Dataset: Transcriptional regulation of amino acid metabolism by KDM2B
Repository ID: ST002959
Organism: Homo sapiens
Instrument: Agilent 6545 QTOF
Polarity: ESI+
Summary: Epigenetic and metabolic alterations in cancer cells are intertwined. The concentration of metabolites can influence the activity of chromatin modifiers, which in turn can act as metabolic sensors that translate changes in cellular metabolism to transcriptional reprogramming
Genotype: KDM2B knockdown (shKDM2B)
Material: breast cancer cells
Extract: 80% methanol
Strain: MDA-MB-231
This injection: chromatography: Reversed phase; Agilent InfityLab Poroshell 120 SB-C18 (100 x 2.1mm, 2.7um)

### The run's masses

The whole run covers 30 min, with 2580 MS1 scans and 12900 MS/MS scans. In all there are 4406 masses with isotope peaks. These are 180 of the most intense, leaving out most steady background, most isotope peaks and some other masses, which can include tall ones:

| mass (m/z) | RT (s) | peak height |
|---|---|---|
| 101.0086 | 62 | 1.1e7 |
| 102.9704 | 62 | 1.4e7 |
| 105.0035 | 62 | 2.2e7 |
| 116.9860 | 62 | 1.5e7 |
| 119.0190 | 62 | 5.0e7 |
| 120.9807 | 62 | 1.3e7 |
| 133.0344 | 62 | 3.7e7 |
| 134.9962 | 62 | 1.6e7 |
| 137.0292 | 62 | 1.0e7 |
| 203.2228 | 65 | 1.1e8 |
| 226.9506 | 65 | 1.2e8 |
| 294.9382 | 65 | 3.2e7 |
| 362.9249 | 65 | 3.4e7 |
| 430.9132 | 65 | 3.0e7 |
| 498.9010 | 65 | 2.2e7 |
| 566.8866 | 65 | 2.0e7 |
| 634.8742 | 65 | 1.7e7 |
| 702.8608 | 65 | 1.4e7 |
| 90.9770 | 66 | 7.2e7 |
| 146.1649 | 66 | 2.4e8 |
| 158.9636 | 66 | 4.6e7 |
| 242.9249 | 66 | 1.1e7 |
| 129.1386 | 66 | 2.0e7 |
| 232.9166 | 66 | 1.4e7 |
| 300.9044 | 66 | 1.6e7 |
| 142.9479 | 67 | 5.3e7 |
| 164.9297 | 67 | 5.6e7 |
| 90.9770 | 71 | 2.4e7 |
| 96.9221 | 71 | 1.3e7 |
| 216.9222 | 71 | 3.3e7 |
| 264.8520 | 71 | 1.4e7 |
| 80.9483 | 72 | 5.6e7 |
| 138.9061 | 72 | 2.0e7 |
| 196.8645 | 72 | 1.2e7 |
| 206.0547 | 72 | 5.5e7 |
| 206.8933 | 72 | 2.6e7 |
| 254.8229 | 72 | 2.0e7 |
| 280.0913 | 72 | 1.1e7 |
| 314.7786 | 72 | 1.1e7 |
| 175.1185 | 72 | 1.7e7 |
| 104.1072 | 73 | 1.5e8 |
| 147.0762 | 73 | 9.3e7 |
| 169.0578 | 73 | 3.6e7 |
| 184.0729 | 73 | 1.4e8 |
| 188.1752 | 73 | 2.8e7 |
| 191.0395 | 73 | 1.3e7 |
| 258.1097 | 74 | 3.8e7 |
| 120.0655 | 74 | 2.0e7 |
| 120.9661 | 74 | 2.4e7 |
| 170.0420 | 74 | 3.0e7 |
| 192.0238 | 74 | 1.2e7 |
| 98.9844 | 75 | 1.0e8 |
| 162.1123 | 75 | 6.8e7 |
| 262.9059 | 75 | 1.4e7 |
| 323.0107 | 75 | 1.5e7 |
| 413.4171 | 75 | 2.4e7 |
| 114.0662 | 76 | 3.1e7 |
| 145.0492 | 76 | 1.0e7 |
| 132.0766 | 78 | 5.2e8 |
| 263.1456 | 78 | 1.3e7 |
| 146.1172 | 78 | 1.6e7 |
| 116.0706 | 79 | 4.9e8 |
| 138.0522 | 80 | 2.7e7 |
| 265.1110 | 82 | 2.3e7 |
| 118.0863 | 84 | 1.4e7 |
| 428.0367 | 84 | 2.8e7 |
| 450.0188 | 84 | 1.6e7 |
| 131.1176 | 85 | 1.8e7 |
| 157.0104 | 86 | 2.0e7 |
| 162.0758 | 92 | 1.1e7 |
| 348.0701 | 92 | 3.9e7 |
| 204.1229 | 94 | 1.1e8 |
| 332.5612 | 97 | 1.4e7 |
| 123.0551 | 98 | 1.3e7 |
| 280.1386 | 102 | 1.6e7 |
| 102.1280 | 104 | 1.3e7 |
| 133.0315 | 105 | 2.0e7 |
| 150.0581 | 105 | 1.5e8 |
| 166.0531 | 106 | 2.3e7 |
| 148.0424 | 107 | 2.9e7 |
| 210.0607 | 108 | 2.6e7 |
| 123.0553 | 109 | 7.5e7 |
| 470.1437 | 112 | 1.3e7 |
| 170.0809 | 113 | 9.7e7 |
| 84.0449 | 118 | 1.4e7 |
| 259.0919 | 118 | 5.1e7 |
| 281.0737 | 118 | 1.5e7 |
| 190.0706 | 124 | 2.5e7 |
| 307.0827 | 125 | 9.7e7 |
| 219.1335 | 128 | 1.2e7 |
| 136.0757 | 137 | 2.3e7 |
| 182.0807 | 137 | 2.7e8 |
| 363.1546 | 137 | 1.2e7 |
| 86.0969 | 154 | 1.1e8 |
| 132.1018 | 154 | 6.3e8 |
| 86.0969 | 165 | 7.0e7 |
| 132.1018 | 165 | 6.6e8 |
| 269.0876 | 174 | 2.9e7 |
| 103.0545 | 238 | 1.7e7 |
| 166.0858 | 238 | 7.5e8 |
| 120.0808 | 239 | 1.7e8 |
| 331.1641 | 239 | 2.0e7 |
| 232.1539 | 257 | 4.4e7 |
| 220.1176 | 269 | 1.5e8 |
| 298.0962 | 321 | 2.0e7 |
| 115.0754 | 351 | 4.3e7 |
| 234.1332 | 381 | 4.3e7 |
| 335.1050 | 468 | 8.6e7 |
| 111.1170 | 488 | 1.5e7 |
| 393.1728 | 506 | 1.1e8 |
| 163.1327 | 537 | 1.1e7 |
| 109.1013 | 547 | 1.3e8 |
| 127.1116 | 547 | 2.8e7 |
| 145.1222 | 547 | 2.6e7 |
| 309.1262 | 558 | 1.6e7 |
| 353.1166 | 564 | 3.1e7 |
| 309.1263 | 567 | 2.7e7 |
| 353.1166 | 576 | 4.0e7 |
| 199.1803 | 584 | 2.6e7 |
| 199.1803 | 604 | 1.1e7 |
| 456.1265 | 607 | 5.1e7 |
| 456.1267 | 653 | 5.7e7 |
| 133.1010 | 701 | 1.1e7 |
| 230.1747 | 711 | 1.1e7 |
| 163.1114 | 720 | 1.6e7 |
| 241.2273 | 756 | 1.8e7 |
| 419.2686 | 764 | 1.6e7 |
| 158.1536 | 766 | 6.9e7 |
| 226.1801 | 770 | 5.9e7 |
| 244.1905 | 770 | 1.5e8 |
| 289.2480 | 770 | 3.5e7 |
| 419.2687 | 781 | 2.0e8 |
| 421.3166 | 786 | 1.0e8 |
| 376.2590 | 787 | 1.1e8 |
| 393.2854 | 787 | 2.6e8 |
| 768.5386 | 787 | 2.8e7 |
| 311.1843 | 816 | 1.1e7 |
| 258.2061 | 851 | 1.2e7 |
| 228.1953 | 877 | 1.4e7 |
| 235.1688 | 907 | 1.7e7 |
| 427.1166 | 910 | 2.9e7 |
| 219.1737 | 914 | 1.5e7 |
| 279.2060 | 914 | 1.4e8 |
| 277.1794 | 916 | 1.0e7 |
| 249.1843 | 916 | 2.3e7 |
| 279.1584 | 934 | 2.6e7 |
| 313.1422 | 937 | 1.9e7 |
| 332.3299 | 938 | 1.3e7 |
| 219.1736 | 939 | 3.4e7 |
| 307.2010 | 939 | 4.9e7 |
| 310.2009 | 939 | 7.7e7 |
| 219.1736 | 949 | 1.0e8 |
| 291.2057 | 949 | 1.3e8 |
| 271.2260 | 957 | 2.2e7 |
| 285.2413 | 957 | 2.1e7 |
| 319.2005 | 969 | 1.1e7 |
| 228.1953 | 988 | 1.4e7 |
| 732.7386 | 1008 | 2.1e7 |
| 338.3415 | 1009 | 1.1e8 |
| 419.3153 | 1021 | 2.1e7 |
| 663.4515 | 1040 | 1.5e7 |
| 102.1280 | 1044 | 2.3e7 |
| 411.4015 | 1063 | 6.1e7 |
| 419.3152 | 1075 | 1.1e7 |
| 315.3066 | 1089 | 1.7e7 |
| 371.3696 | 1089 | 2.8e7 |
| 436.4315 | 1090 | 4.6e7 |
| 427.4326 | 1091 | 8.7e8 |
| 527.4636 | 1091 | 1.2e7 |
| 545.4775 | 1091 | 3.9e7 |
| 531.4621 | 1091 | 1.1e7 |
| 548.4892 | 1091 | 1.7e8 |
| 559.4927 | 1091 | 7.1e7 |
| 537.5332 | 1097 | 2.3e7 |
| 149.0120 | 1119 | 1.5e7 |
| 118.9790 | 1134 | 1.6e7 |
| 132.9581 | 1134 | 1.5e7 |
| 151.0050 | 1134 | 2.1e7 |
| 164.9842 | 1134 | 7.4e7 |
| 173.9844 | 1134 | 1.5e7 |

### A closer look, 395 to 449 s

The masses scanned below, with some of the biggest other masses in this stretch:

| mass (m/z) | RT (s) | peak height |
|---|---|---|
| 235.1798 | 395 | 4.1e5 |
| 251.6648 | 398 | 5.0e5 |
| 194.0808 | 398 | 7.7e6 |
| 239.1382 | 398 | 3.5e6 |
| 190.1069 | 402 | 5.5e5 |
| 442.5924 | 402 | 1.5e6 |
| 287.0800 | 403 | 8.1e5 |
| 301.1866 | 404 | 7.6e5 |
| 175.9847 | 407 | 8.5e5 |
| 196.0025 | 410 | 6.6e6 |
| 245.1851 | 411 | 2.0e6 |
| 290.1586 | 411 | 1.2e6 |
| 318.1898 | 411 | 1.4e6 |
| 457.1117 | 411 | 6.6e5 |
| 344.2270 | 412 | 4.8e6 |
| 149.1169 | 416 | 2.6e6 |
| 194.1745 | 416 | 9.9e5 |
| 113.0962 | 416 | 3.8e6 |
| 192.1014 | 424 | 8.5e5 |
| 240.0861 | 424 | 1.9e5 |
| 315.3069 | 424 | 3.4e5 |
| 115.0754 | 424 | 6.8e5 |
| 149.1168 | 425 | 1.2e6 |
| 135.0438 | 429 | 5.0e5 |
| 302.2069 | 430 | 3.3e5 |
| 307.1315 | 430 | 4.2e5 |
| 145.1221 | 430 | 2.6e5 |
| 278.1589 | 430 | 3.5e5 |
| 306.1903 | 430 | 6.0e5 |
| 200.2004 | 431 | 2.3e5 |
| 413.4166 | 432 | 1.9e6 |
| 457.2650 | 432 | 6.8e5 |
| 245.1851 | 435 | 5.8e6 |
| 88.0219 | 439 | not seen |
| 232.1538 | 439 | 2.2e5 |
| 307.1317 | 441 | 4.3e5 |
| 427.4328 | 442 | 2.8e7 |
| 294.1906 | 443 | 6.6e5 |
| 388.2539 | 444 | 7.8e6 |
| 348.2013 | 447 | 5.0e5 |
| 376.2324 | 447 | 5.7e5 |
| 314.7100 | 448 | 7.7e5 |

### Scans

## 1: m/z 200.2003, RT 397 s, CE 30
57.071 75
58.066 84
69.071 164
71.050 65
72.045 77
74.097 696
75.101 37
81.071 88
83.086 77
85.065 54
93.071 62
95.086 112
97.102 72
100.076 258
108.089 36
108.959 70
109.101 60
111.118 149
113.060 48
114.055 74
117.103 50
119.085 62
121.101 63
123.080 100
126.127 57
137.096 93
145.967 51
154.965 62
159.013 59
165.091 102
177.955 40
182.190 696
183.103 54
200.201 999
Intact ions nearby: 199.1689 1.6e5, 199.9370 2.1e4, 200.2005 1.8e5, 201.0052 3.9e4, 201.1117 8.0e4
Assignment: The ion is C12H26NO+.

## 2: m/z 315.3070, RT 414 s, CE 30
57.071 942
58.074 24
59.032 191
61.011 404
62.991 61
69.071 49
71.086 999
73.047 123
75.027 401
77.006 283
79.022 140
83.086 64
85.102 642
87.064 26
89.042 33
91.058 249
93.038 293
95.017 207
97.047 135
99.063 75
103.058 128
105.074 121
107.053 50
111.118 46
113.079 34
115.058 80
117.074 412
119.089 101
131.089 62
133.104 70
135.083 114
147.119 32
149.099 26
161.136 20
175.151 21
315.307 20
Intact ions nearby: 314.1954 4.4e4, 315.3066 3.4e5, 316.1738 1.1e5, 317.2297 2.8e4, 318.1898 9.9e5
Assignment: By mass alone: 85.102 C6H13+, 83.086 C6H11+, 71.086 C5H11+.

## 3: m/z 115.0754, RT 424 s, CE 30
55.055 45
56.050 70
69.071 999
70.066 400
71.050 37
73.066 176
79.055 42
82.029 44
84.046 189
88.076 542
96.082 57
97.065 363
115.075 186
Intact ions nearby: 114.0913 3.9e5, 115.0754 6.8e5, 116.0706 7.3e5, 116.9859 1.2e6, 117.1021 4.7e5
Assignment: Neutral losses: H2O to 97.065, C2H2O to 73.066, CH2O2 to 69.071. By mass alone: 97.065 C6H9O+, 70.066 C4H8N+, 56.050 C3H6N+. Commonly read as 70.066 (proline immonium), though other structures fit.

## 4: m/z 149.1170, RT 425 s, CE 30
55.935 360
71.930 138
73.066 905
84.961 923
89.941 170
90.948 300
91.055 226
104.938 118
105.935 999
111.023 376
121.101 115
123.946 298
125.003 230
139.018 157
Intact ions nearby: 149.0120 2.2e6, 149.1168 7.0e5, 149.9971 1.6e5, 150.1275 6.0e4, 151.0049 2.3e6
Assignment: C7H17O3+; most likely C7H16O3 as [M+H]+. No structure assigned. Some main peaks are unassigned, so the spectrum may be mixed. The spectrum may be mixed.

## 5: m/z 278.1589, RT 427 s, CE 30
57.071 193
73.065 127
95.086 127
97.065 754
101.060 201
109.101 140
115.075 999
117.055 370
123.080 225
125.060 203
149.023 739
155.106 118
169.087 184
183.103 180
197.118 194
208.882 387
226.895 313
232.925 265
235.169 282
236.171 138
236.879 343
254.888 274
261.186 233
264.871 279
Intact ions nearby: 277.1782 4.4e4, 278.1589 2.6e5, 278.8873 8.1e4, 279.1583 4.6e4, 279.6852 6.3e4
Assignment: C12H24NO6+; most likely C12H20O6 as [M+NH4]+. No structure assigned. This scan alone may not settle the call.

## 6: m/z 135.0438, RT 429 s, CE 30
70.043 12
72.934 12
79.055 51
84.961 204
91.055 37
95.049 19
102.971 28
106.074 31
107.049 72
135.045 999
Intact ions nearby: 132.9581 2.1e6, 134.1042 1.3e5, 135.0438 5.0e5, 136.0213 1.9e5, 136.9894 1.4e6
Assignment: Neutral losses: CO to 107.049, CO2 to 91.055. Assigned ions: 107.049 C7H7O+, 79.055 C6H7+. The ion is C8H7O2+.

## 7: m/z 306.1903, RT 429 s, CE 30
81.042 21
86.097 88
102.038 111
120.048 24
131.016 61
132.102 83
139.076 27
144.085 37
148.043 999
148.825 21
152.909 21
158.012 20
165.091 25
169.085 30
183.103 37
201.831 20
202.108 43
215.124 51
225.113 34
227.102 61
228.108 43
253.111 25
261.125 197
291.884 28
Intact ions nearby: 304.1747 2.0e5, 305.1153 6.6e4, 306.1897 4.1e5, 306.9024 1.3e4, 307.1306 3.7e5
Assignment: The ion is C14H28NO6+. This scan alone may not settle the call. Some main peaks are unassigned, so the spectrum may be mixed.

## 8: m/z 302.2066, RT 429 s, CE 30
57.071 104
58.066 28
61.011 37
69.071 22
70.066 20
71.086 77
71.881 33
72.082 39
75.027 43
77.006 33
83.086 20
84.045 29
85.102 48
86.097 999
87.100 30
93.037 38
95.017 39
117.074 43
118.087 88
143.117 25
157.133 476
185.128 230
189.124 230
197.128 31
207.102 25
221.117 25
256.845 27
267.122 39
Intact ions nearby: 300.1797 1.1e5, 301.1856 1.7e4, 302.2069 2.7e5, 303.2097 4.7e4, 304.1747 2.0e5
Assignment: Fragments: 189.124 C8H17N2O3+, 185.128 C9H17N2O2+, 157.133 C8H17N2O+, 118.087 C5H12NO2+, 86.097 C5H12N+, 57.071 C4H9+. [M+H]+ of C14H27N3O4; a weak lead is Ala-Ile-Val, CCC(C)C(NC(=O)C(C)N)C(=O)NC(C(=O)O)C(C)C or something close to it.

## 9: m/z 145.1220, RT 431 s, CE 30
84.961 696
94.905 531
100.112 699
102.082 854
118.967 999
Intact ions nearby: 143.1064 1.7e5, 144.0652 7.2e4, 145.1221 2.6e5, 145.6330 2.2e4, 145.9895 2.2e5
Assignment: C8H17O2+; most likely C8H16O2 as [M+H]+. No structure assigned. Some main peaks are unassigned, so the spectrum may be mixed.

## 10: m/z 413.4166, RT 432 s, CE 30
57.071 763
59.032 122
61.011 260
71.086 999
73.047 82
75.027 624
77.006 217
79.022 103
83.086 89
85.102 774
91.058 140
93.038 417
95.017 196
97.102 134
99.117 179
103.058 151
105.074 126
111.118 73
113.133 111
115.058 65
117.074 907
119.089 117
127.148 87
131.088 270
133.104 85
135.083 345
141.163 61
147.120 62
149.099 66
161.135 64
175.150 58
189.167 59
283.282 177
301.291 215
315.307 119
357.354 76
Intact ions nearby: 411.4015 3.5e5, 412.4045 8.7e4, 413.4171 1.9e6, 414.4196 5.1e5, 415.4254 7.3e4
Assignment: By mass alone: 113.133 C8H17+, 99.117 C7H15+, 97.102 C7H13+, 85.102 C6H13+, 71.086 C5H11+.

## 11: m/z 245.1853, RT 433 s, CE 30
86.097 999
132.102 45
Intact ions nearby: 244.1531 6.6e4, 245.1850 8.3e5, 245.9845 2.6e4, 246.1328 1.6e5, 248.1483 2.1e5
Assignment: Assigned ions: 132.102 C6H14NO2+, 86.097 C5H12N+. C12H25N2O3+; most likely C12H24N2O3 as [M+H]+. No structure assigned. Likely class: Carboxylic acids and derivatives.
Possible structures for C12H24N2O3 [M+H]+ (probability):
Isoleucylisoleucine, CCC(C)C(N)C(=O)NC(C(=O)O)C(C)CC: 0.06
Leucylleucine, CC(C)CC(N)C(=O)NC(CC(C)C)C(=O)O: 0.05
H-Leu-Ile-OH, CCC(C)C(NC(=O)C(N)CC(C)C)C(=O)O: 0.05
H-Ile-Leu-OH, CCC(C)C(N)C(=O)NC(CC(C)C)C(=O)O: 0.04
none of these: 0.80

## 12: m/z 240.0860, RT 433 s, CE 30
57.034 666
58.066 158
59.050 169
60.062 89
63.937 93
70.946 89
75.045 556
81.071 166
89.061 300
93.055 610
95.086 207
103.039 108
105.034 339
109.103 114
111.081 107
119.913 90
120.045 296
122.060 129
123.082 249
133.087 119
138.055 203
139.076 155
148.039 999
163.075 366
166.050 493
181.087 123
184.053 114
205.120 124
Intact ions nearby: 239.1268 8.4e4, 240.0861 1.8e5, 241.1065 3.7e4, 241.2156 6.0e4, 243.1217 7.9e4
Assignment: C11H14NO5+; most likely C11H13NO5 as [M+H]+. No structure assigned.

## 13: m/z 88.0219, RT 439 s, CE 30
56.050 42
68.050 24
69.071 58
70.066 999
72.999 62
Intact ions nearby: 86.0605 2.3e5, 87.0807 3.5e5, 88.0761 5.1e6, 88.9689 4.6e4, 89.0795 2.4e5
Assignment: Not annotated.

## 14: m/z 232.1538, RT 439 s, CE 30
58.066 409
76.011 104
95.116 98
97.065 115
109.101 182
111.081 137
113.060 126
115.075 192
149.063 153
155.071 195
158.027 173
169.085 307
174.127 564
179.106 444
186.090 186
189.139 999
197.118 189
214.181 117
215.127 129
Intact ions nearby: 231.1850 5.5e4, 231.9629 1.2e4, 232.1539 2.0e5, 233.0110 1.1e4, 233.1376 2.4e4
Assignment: Neutral losses: H2O + NH3 to 197.118. The ion is C11H22NO4+.

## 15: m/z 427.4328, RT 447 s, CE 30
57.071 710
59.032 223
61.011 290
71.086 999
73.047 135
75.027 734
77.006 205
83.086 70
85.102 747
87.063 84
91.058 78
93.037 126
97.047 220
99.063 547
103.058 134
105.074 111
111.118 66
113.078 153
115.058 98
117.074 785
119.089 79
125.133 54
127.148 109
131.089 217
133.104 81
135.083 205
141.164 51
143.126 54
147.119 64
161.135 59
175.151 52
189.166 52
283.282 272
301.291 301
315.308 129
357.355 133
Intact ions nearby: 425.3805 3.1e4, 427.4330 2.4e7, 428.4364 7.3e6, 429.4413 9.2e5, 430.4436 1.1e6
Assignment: By mass alone: 125.133 C9H17+, 111.118 C8H15+, 85.102 C6H13+, 83.086 C6H11+, 71.086 C5H11+.

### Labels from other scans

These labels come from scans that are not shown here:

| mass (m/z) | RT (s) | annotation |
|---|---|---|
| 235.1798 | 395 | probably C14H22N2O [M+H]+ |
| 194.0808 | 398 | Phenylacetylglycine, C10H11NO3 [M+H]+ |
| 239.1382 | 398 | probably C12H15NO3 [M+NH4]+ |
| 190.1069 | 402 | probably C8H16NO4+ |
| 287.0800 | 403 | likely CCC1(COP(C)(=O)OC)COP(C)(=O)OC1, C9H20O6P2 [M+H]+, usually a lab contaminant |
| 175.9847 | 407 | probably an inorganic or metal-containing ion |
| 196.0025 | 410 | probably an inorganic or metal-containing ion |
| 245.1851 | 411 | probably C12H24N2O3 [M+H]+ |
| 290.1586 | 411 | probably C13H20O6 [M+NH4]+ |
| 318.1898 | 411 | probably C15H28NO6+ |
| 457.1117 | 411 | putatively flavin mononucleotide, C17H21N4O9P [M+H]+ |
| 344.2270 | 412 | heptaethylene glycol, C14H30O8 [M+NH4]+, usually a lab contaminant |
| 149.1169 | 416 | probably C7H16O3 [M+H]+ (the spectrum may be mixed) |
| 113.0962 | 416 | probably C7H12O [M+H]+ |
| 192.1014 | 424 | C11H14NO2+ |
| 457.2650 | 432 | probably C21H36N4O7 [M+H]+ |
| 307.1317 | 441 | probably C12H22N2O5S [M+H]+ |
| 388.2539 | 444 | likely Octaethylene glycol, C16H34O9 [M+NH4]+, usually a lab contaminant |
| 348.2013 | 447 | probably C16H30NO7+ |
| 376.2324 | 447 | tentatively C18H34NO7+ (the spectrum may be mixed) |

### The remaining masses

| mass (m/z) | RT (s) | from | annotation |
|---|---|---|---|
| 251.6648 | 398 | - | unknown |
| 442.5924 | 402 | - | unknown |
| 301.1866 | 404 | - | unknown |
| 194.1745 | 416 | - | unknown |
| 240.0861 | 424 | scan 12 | probably C11H13NO5 [M+H]+ |
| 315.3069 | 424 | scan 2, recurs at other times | unknown (perhaps background, or a peak's tail) |
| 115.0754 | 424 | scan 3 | unknown |
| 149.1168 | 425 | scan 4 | probably C7H16O3 [M+H]+ (the spectrum may be mixed) |
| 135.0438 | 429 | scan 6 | probably C8H7O2+ |
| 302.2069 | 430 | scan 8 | tentatively Ala-Ile-Val or an isomer, C14H27N3O4 [M+H]+ |
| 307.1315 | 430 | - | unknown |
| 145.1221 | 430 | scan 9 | probably C8H16O2 [M+H]+ (the spectrum may be mixed) |
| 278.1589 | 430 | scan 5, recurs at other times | probably C12H20O6 [M+NH4]+ (perhaps background, or a peak's tail) |
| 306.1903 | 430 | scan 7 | probably C14H28NO6+ (the spectrum may be mixed) |
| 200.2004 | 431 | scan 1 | C12H26NO+ |
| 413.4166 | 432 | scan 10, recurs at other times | unknown (perhaps background, or a peak's tail) |
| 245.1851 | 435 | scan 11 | probably C12H24N2O3 [M+H]+ |
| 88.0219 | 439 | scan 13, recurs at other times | unknown (perhaps background, or a peak's tail) |
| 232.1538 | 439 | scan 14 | probably C11H22NO4+ |
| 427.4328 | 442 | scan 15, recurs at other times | unknown (perhaps background, or a peak's tail) |
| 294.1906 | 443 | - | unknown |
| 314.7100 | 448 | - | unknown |